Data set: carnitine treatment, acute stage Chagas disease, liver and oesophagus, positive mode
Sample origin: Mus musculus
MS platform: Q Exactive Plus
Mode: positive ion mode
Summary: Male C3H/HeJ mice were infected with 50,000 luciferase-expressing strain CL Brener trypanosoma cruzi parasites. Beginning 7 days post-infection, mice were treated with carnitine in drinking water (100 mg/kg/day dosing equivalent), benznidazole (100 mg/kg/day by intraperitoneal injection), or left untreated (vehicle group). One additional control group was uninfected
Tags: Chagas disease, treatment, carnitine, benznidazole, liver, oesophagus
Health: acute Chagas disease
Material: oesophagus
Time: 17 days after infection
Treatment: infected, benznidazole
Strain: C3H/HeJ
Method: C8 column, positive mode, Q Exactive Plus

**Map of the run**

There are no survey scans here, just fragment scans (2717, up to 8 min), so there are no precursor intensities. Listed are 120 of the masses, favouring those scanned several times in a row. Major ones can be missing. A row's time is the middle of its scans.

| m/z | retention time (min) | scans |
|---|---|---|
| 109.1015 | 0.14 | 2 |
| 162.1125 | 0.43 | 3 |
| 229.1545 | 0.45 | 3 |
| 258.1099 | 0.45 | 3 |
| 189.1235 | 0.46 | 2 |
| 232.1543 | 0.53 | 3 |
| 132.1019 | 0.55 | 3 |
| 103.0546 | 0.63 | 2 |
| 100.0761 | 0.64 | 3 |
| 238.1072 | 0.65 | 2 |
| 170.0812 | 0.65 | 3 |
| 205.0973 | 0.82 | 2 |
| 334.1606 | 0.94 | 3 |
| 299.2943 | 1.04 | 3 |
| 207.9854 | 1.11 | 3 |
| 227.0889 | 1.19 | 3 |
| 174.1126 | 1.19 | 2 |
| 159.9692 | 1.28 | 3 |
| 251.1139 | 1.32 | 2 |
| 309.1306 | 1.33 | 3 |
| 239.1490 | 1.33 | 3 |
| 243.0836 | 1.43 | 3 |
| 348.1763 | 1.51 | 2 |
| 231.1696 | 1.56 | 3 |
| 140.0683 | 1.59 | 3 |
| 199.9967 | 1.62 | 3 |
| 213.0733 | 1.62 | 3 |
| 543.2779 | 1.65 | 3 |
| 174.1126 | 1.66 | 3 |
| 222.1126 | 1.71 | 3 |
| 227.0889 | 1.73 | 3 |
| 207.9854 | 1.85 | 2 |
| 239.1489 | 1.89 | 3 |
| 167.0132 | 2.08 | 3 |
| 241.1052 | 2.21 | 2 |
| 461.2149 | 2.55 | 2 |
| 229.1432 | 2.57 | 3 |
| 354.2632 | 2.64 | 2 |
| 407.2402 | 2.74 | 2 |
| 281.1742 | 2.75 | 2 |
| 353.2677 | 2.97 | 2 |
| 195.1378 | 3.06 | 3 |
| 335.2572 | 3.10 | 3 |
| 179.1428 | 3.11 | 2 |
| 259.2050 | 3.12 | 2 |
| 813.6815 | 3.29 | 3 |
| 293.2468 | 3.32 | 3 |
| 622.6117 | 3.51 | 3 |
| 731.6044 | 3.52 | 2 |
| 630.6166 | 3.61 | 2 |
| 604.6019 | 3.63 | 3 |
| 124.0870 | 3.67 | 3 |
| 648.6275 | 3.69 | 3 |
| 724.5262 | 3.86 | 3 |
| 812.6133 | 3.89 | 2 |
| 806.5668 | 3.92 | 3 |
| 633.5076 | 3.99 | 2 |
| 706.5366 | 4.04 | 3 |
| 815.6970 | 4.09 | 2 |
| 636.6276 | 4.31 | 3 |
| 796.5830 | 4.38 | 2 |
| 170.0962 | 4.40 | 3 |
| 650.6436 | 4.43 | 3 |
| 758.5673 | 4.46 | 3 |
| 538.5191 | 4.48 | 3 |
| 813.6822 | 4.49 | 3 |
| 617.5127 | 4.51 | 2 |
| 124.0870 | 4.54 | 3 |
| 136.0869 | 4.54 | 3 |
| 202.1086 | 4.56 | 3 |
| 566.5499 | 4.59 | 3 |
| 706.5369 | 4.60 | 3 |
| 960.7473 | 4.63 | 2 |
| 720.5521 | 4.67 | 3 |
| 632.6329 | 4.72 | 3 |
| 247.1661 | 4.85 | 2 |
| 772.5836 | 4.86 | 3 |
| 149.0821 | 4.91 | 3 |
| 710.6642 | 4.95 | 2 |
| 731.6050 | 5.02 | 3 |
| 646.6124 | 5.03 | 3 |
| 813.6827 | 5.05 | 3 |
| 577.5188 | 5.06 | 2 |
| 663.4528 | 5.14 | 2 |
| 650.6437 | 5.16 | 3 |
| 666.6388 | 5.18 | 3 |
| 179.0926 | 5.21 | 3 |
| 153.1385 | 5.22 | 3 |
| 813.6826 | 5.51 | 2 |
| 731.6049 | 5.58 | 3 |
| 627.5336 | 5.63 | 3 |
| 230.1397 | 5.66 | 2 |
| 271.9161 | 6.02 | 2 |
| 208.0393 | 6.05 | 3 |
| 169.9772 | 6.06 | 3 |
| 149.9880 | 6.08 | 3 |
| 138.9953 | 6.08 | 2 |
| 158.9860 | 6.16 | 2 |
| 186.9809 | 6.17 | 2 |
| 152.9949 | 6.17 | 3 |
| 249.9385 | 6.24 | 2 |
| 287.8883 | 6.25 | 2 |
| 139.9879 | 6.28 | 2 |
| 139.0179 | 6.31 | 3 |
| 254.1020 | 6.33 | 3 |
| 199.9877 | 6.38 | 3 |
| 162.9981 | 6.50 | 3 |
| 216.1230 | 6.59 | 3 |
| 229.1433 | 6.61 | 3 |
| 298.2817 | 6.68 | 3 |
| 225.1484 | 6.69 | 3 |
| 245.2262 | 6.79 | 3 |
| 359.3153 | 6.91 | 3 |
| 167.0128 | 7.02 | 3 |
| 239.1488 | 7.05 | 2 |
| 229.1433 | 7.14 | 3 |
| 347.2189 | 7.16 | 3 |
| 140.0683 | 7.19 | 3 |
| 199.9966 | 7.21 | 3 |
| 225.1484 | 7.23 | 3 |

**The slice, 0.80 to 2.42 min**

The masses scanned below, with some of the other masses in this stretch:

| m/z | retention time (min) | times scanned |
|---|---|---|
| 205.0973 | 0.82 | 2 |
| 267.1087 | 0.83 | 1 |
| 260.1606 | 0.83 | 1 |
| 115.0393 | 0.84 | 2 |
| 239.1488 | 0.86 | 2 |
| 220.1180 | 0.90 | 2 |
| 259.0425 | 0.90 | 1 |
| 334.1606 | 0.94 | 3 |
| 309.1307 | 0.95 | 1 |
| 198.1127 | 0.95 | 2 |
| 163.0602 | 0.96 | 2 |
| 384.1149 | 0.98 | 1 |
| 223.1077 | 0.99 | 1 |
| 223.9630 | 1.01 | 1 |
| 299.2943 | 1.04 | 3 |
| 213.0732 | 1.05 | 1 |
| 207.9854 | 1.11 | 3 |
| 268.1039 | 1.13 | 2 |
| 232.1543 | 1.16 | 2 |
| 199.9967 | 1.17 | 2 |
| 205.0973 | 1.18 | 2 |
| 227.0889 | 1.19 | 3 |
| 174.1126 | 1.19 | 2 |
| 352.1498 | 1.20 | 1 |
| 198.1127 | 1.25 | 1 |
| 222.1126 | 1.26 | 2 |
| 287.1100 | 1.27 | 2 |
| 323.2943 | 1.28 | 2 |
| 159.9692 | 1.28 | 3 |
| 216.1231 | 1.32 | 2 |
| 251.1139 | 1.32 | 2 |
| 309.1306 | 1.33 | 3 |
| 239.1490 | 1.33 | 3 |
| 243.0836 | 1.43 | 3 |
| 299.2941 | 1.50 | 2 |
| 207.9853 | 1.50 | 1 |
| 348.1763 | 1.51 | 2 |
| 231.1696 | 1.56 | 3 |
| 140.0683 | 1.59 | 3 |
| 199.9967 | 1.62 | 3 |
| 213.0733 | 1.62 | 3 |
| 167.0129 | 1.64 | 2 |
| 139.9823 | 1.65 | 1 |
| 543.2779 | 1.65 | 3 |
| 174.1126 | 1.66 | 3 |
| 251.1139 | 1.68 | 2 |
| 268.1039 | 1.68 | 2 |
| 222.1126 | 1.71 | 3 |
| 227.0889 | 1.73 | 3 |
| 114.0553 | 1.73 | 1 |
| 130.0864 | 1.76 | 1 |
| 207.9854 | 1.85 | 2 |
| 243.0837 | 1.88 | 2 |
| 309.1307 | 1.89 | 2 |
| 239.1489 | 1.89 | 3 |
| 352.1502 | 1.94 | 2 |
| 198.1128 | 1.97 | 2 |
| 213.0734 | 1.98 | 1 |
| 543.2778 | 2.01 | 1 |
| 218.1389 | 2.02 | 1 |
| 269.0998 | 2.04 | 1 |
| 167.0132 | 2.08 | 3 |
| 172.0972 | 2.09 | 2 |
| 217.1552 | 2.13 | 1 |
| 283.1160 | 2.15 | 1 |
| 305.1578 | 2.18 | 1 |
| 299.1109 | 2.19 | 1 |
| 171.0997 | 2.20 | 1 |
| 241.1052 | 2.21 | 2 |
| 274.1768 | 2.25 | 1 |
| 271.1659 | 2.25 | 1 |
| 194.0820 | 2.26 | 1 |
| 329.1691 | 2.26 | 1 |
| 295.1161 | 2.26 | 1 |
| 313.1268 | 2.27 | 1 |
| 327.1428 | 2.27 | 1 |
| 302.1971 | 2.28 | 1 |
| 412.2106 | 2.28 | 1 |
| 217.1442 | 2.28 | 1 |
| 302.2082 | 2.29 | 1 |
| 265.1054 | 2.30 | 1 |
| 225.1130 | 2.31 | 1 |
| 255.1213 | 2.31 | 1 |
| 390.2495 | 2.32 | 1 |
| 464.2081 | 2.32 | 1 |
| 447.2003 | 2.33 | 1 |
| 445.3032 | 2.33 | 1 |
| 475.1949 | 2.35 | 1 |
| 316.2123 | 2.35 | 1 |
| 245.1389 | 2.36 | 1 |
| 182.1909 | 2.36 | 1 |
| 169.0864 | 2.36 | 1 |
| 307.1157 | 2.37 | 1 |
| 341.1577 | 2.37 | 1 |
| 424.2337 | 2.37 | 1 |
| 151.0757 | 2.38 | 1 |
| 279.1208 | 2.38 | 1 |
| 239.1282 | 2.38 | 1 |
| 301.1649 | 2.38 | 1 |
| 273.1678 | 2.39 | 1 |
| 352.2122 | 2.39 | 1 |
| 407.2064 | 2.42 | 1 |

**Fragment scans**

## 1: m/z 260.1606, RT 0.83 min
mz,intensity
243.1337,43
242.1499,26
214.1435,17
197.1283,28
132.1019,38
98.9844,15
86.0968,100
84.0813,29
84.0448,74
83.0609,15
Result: Ion C11H22N3O4+, likely [M+H]+ of C11H21N3O4; structure open. Class: Carboxylic acids and derivatives.
Peak assignments: 83.0609: C4H7N2+ | 84.0448: C4H6NO+ | 84.0813: C5H10N+ | 86.0968: C5H12N+ | 132.1019: C6H14NO2+ | 197.1283: C10H17N2O2+ loss of CH5NO2 | 242.1499: C11H20N3O3+ loss of H2O | 243.1337: C11H19N2O4+ loss of NH3

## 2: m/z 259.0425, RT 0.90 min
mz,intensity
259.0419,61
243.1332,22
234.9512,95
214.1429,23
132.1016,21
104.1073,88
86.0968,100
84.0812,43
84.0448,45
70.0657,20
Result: Fragments with one fitting formula: 84.0448 C4H6NO+.

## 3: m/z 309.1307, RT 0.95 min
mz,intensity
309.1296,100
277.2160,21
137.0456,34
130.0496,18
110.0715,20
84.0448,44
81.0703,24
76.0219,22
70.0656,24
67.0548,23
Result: The ion is C12H17N6O4+. This ion alone may not settle the call.
Peak assignments: 67.0548: C5H7+ | 70.0656: C4H8N+ | 81.0703: C6H9+ | 84.0448: C4H6NO+ | 110.0715: C5H8N3+ | 130.0496: C5H8NO3+ | 137.0456: C5H5N4O+ | 309.1296: C12H17N6O4+ precursor

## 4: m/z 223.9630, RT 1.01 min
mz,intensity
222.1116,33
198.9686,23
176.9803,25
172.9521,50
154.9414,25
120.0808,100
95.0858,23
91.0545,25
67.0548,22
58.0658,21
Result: Unknown.

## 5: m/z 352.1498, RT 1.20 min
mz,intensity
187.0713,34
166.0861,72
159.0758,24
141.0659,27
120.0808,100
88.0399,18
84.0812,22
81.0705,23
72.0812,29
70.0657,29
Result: Tentatively Ala-Asp-Phe, CC(N)C(=O)NC(CC(=O)O)C(=O)NC(Cc1ccccc1)C(=O)O or a related isomer (C16H21N3O6, [M+H]+).
Peak assignments: 70.0657: C4H8N+ | 72.0812: C4H10N+ | 81.0705: C6H9+ | 84.0812: C5H10N+ | 88.0399: C3H6NO2+ | 120.0808: C8H10N+ | 141.0659: C6H9N2O2+ | 159.0758: C6H11N2O3+ | 166.0861: C9H12NO2+ | 187.0713: C7H11N2O4+

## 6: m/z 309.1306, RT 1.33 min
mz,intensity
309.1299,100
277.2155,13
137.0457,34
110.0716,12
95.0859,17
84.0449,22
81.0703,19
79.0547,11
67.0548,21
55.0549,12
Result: The ion is C12H17N6O4+. This ion alone may not settle the call.
Peak assignments: 55.0549: C4H7+ | 67.0548: C5H7+ | 79.0547: C6H7+ | 81.0703: C6H9+ | 84.0449: C4H6NO+ | 95.0859: C7H11+ | 110.0716: C5H8N3+ | 137.0457: C5H5N4O+ | 309.1299: C12H17N6O4+ precursor

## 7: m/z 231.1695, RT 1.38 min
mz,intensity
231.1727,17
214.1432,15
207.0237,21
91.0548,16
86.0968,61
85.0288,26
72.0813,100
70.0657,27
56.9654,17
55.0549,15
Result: Tentative composition C11H23N2O3+.
Peak assignments: 55.0549: C4H7+ | 70.0657: C4H8N+ | 72.0813: C4H10N+ | 85.0288: C4H5O2+ | 86.0968: C5H12N+ | 91.0548: C7H7+ | 231.1727: C11H23N2O3+ precursor

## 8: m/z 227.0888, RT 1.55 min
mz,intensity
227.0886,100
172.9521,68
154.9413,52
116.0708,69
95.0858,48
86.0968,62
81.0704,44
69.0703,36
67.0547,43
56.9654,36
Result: Fragments with one fitting formula: 116.0708 C5H10NO2+, 95.0858 C7H11+, 81.0704 C6H9+, 69.0703 C5H9+, 67.0547 C5H7+.

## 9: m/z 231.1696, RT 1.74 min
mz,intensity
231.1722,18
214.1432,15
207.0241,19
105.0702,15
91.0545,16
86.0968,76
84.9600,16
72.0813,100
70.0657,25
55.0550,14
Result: Ion C11H23N2O3+, likely [M+H]+ of C11H22N2O3; structure open. Class: Carboxylic acids and derivatives.
Peak assignments: 55.0550: C4H7+ | 70.0657: C4H8N+ | 72.0813: C4H10N+ | 86.0968: C5H12N+ | 91.0545: C7H7+ | 105.0702: C8H9+ | 231.1722: C11H23N2O3+ precursor

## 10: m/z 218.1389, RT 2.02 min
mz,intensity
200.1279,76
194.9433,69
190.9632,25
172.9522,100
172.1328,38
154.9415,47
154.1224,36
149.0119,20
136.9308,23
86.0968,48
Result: Tentative composition C10H20NO4+.

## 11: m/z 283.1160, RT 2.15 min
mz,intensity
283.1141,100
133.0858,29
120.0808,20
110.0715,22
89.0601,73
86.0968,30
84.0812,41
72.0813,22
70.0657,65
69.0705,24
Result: Fragments with one fitting formula: 120.0808 C8H10N+, 110.0715 C5H8N3+, 89.0601 C4H9O2+, 86.0968 C5H12N+, 84.0812 C5H10N+, 72.0813 C4H10N+, 70.0657 C4H8N+, 69.0705 C5H9+.

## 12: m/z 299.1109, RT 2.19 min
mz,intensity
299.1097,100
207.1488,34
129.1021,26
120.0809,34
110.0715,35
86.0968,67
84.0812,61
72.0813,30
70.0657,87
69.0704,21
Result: Fragments with one fitting formula: 120.0809 C8H10N+, 110.0715 C5H8N3+, 86.0968 C5H12N+, 84.0812 C5H10N+, 72.0813 C4H10N+, 70.0657 C4H8N+, 69.0704 C5H9+. Candidate ion formulas, none certain: C8H20N4O6P+, score 0.30.

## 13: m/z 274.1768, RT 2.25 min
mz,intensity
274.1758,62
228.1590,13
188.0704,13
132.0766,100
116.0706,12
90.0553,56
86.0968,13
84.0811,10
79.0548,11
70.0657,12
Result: Candidate ion formulas, none certain: C12H24N3O4+, score 0.52. The first would be C12H23N3O4 as [M+H]+. If C12H24N3O4+: peaks explained: 132.0766 C4H10N3O2+, 116.0706 C5H10NO2+, 90.0553 C3H8NO2+, 86.0968 C5H12N+, 84.0811 C5H10N+, 79.0548 C6H7+, 70.0657 C4H8N+.

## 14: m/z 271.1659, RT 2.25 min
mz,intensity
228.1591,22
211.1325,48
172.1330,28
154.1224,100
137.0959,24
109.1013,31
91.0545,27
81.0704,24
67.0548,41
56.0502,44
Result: Fragments with one fitting formula: 109.1013 C8H13+, 91.0545 C7H7+, 81.0704 C6H9+, 67.0548 C5H7+, 56.0502 C3H6N+. Candidate ion formulas, none certain: C13H23N2O4+, score 0.14.

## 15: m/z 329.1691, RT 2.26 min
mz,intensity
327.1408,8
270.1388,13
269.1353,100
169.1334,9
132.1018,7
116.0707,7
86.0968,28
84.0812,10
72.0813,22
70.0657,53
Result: Fragments with one fitting formula: 116.0707 C5H10NO2+, 86.0968 C5H12N+, 84.0812 C5H10N+, 72.0813 C4H10N+, 70.0657 C4H8N+.

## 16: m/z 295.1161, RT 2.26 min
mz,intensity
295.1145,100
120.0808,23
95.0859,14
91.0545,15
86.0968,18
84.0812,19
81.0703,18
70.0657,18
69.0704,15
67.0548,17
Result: Fragments with one fitting formula: 120.0808 C8H10N+, 95.0859 C7H11+, 91.0545 C7H7+, 86.0968 C5H12N+, 84.0812 C5H10N+, 81.0703 C6H9+, 70.0657 C4H8N+, 69.0704 C5H9+, 67.0548 C5H7+.

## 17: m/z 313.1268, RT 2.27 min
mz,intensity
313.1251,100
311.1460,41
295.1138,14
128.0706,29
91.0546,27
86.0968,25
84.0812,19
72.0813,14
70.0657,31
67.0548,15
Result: Fragments with one fitting formula: 91.0546 C7H7+, 86.0968 C5H12N+, 84.0812 C5H10N+, 72.0813 C4H10N+, 70.0657 C4H8N+, 67.0548 C5H7+.

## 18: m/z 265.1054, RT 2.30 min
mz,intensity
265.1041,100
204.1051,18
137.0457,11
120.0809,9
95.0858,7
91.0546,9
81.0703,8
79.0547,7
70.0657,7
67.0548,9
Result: Fragments with one fitting formula: 120.0809 C8H10N+, 95.0858 C7H11+, 91.0546 C7H7+, 81.0703 C6H9+, 79.0547 C6H7+, 70.0657 C4H8N+, 67.0548 C5H7+.

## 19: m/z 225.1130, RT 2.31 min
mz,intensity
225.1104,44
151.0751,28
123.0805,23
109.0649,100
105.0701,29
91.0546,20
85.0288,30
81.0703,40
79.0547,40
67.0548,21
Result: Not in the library, but it fragments like Jasmonic acid (CCC=CCC1C(=O)CCC1CC(=O)O) offset by +13.9793 = +O -H2. Formula C12H16O4, [M+H]+. Treat the relationship as a lead only.
Peak assignments: 67.0548: C5H7+ | 79.0547: C6H7+ | 81.0703: C6H9+ | 85.0288: C4H5O2+ | 91.0546: C7H7+ | 105.0701: C8H9+ | 109.0649: C7H9O+ | 123.0805: C8H11O+ | 151.0751: C9H11O2+ loss of C3H6O2 | 225.1104: C12H17O4+ precursor

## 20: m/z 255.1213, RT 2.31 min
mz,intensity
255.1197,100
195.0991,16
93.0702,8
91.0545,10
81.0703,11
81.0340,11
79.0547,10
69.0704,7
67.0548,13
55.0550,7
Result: Mass differences fit C6H10O5 to 93.0702. Fragments with one fitting formula: 93.0702 C7H9+, 91.0545 C7H7+, 81.0703 C6H9+, 81.0340 C5H5O+, 79.0547 C6H7+, 69.0704 C5H9+, 67.0548 C5H7+, 55.0550 C4H7+.

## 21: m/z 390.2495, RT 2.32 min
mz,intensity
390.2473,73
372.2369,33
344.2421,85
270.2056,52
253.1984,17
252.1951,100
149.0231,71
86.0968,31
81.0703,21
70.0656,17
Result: Fragments with one fitting formula: 86.0968 C5H12N+, 81.0703 C6H9+, 70.0656 C4H8N+.

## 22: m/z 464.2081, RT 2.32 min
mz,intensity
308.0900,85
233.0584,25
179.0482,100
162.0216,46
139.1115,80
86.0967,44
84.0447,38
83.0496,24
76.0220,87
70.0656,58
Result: [M+H]+ of C19H33N3O8S; probably 4-hydroxynonenal glutathione, CCCCCC(O)C(CC=O)SCC(NC(=O)CCC(N)C(=O)O)C(=O)NCC(=O)O or a near isomer. Class: Carboxylic acids and derivatives.
Peak assignments: 70.0656: C4H8N+ | 76.0220: C2H6NS+ | 83.0496: C5H7O+ | 84.0447: C4H6NO+ | 86.0967: C5H12N+ | 139.1115: C9H15O+

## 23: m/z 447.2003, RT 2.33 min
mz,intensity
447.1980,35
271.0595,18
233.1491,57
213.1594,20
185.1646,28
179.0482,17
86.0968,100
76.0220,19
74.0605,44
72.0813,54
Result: Fragments with one fitting formula: 86.0968 C5H12N+, 74.0605 C3H8NO+, 72.0813 C4H10N+.

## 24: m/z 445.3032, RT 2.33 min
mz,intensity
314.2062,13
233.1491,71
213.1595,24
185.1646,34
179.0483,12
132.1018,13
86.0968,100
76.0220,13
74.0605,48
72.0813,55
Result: Ion C21H41N4O6+, likely [M+H]+ of C21H40N4O6; structure open.
Peak assignments: 72.0813: C4H10N+ | 74.0605: C3H8NO+ | 86.0968: C5H12N+ | 132.1018: C6H14NO2+ | 185.1646: C10H21N2O+ | 213.1595: C11H21N2O2+ | 233.1491: C10H21N2O4+

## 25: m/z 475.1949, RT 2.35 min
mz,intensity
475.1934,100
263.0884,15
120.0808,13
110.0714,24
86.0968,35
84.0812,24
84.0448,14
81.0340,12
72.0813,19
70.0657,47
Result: Fragments with one fitting formula: 120.0808 C8H10N+, 110.0714 C5H8N3+, 86.0968 C5H12N+, 84.0812 C5H10N+, 84.0448 C4H6NO+, 81.0340 C5H5O+, 72.0813 C4H10N+, 70.0657 C4H8N+.

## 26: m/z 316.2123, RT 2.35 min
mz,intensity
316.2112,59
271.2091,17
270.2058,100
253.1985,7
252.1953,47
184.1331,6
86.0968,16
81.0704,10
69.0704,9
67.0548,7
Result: Ion C16H30NO5+, likely [M+H]+ of C16H29NO5; structure open.
Peak assignments: 67.0548: C5H7+ | 69.0704: C5H9+ | 81.0704: C6H9+ | 86.0968: C5H12N+ | 184.1331: C10H18NO2+ | 252.1953: C15H26NO2+ loss of CH2O2 + H2O | 270.2058: C15H28NO3+ loss of CH2O2 | 316.2112: C16H30NO5+ precursor

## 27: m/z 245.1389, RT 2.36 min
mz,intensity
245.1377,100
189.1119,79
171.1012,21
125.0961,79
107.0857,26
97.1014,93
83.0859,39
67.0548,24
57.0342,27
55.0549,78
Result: The ion is C12H21O5+.
Peak assignments: 55.0549: C4H7+ | 57.0342: C3H5O+ | 67.0548: C5H7+ | 83.0859: C6H11+ | 97.1014: C7H13+ | 107.0857: C8H11+ | 125.0961: C8H13O+ | 171.1012: C9H15O3+ loss of C3H6O2 | 189.1119: C9H17O4+ loss of C3H4O | 245.1377: C12H21O5+ precursor

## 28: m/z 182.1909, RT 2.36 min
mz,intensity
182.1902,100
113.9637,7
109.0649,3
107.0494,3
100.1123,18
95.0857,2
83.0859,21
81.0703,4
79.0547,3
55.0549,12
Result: The ion is C12H24N+. Class: Organonitrogen compounds.
Peak assignments: 55.0549: C4H7+ | 79.0547: C6H7+ | 81.0703: C6H9+ | 83.0859: C6H11+ loss of C6H13N | 95.0857: C7H11+ loss of C5H13N | 100.1123: C6H14N+ loss of C6H10 | 182.1902: C12H24N+ precursor

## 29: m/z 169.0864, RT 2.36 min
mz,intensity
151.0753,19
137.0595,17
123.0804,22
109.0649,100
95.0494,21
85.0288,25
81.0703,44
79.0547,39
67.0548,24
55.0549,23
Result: Mass differences fit H2O to 151.0753, CH4O to 137.0595, CH2O2 to 123.0804, C2H4O2 to 109.0649. Fragments with one fitting formula: 109.0649 C7H9O+, 95.0494 C6H7O+, 85.0288 C4H5O2+, 81.0703 C6H9+, 79.0547 C6H7+, 67.0548 C5H7+, 55.0549 C4H7+.

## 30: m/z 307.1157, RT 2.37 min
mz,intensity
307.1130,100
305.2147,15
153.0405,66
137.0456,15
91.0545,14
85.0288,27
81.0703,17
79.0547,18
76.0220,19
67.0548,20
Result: Fragments with one fitting formula: 91.0545 C7H7+, 85.0288 C4H5O2+, 81.0703 C6H9+, 79.0547 C6H7+, 67.0548 C5H7+.

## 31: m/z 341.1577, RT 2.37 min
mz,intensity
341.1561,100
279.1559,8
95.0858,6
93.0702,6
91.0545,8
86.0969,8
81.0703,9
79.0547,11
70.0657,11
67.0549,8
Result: Candidate ion formulas, none certain: C11H26N4O6P+, score 0.58. The first would be C11H25N4O6P as [M+H]+. If C11H26N4O6P+: fragments: 95.0858 C7H11+, 93.0702 C7H9+, 91.0545 C7H7+, 86.0969 C5H12N+, 81.0703 C6H9+, 79.0547 C6H7+, 70.0657 C4H8N+, 67.0549 C5H7+.

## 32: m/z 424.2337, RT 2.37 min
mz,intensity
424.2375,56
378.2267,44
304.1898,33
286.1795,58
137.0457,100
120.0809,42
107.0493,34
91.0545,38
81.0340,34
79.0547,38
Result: Fragments with one fitting formula: 120.0809 C8H10N+, 107.0493 C7H7O+, 91.0545 C7H7+, 81.0340 C5H5O+, 79.0547 C6H7+.

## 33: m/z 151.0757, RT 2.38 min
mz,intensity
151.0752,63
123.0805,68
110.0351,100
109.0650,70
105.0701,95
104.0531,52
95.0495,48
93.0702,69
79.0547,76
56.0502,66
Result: The ion is C9H11O2+.
Peak assignments: 79.0547: C6H7+ loss of C3H4O2 | 93.0702: C7H9+ loss of C2H2O2 | 95.0495: C6H7O+ loss of C3H4O | 105.0701: C8H9+ loss of CH2O2 | 109.0650: C7H9O+ loss of C2H2O | 123.0805: C8H11O+ loss of CO | 151.0752: C9H11O2+ precursor

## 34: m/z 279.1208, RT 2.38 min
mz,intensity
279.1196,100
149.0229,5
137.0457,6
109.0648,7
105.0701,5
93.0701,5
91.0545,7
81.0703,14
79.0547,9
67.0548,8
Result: Fragments with one fitting formula: 109.0648 C7H9O+, 105.0701 C8H9+, 93.0701 C7H9+, 91.0545 C7H7+, 81.0703 C6H9+, 79.0547 C6H7+, 67.0548 C5H7+.

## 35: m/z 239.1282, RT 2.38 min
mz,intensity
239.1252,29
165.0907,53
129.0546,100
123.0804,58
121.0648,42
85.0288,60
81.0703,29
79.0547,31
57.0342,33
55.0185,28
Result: Fragments with one fitting formula: 85.0288 C4H5O2+, 81.0703 C6H9+, 79.0547 C6H7+, 57.0342 C3H5O+, 55.0185 C3H3O+. Candidate ion formulas, none certain: C13H19O4+, score 0.44. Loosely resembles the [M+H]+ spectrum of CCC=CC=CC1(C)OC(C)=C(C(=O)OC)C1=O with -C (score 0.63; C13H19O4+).

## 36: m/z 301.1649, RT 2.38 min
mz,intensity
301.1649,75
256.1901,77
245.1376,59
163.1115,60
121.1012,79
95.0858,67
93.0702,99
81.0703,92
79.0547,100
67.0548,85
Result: Fragments with one fitting formula: 95.0858 C7H11+, 93.0702 C7H9+, 81.0703 C6H9+, 79.0547 C6H7+, 67.0548 C5H7+.

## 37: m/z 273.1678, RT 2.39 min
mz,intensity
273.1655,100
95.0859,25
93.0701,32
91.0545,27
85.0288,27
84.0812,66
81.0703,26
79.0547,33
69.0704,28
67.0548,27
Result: Fragments with one fitting formula: 95.0859 C7H11+, 93.0701 C7H9+, 91.0545 C7H7+, 84.0812 C5H10N+, 81.0703 C6H9+, 79.0547 C6H7+, 69.0704 C5H9+, 67.0548 C5H7+.

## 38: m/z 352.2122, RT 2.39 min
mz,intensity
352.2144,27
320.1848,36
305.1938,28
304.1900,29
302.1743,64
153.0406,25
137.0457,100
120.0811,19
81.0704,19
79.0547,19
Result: Fragments with one fitting formula: 120.0811 C8H10N+, 81.0704 C6H9+, 79.0547 C6H7+.

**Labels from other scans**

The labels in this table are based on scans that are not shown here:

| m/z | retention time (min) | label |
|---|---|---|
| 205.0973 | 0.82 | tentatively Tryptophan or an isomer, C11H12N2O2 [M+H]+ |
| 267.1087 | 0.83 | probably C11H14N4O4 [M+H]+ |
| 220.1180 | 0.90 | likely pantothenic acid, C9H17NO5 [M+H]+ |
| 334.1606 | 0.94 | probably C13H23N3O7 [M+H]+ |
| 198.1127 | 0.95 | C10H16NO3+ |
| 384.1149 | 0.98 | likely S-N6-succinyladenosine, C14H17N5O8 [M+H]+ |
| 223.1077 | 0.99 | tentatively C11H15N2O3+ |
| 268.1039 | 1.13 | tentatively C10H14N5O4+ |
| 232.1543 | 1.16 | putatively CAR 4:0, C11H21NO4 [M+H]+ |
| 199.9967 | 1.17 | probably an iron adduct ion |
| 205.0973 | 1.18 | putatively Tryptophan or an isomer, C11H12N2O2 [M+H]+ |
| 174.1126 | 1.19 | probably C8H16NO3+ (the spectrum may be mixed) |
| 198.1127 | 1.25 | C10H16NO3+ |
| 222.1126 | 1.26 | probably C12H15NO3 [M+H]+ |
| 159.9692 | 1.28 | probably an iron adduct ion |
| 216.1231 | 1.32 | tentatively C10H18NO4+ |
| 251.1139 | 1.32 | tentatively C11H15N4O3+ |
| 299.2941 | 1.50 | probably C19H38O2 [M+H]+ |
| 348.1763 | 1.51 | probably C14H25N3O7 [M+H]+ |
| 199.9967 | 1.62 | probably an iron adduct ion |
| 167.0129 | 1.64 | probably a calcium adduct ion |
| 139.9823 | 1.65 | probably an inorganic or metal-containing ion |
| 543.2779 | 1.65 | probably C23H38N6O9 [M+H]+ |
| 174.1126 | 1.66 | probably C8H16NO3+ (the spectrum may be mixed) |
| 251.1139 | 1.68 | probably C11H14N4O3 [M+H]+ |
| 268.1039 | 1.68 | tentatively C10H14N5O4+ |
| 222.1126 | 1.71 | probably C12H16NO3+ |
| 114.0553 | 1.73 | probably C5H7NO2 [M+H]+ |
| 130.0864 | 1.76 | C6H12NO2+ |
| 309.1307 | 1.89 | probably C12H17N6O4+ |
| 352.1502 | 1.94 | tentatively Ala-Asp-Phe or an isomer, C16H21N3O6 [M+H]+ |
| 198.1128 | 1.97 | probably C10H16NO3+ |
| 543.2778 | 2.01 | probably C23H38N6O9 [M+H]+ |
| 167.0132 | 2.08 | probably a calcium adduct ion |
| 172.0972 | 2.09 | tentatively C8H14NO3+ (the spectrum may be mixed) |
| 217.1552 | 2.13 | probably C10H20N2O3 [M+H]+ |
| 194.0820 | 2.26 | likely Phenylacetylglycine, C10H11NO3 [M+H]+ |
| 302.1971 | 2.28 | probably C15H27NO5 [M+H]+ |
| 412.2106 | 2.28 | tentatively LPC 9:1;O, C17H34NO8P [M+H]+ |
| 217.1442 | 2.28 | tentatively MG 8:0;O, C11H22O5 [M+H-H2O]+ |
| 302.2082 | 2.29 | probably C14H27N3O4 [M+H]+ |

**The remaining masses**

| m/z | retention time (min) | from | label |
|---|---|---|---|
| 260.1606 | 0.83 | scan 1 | probably C11H21N3O4 [M+H]+ |
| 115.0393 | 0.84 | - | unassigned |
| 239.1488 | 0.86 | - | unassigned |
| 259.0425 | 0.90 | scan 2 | unassigned |
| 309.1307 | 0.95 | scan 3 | probably C12H17N6O4+ |
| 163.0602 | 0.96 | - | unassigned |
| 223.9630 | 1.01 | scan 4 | unassigned |
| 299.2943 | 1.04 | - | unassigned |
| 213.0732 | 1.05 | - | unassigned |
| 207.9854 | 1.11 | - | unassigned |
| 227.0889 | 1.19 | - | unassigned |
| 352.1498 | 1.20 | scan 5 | tentatively Ala-Asp-Phe or an isomer, C16H21N3O6 [M+H]+ |
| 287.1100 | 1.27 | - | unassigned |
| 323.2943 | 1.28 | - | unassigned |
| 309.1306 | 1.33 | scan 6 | probably C12H17N6O4+ |
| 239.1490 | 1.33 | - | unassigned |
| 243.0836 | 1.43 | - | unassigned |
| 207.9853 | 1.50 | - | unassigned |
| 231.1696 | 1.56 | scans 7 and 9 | probably C11H22N2O3 [M+H]+ |
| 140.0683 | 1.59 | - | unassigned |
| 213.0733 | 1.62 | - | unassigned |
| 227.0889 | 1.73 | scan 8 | unassigned |
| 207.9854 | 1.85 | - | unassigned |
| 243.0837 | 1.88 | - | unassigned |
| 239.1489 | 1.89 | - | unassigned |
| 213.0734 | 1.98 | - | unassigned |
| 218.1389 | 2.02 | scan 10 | tentatively C10H20NO4+ |
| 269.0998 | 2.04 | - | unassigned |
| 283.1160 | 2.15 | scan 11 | unassigned |
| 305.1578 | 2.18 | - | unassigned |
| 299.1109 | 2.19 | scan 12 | unassigned |
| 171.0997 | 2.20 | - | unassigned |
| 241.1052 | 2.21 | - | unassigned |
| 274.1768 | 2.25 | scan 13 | unassigned |
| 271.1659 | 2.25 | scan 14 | unassigned |
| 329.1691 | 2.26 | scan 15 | unassigned |
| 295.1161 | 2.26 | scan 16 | unassigned |
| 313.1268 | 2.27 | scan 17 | unassigned |
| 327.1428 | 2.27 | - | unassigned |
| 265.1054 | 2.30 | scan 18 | unassigned |
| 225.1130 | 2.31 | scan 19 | probably C12H16O4 [M+H]+ |
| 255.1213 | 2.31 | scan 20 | unassigned |
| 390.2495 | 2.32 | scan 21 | unassigned |
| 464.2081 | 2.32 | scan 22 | likely 4-hydroxynonenal glutathione or an isomer, C19H33N3O8S [M+H]+ |
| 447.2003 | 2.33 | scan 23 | unassigned |
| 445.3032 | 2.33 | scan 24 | probably C21H40N4O6 [M+H]+ |
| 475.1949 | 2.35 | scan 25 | unassigned |
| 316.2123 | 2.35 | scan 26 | probably C16H29NO5 [M+H]+ |
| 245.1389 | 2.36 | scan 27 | C12H21O5+ |
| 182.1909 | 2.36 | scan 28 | C12H24N+ |
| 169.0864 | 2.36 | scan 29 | unassigned |
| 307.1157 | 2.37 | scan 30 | unassigned |
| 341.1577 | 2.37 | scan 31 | unassigned |
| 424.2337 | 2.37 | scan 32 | unassigned |
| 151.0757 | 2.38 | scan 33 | C9H11O2+ |
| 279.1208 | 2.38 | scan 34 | unassigned |
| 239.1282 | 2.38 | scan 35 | unassigned |
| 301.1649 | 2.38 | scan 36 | unassigned |
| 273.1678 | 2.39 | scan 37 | unassigned |
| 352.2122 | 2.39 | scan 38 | unassigned |
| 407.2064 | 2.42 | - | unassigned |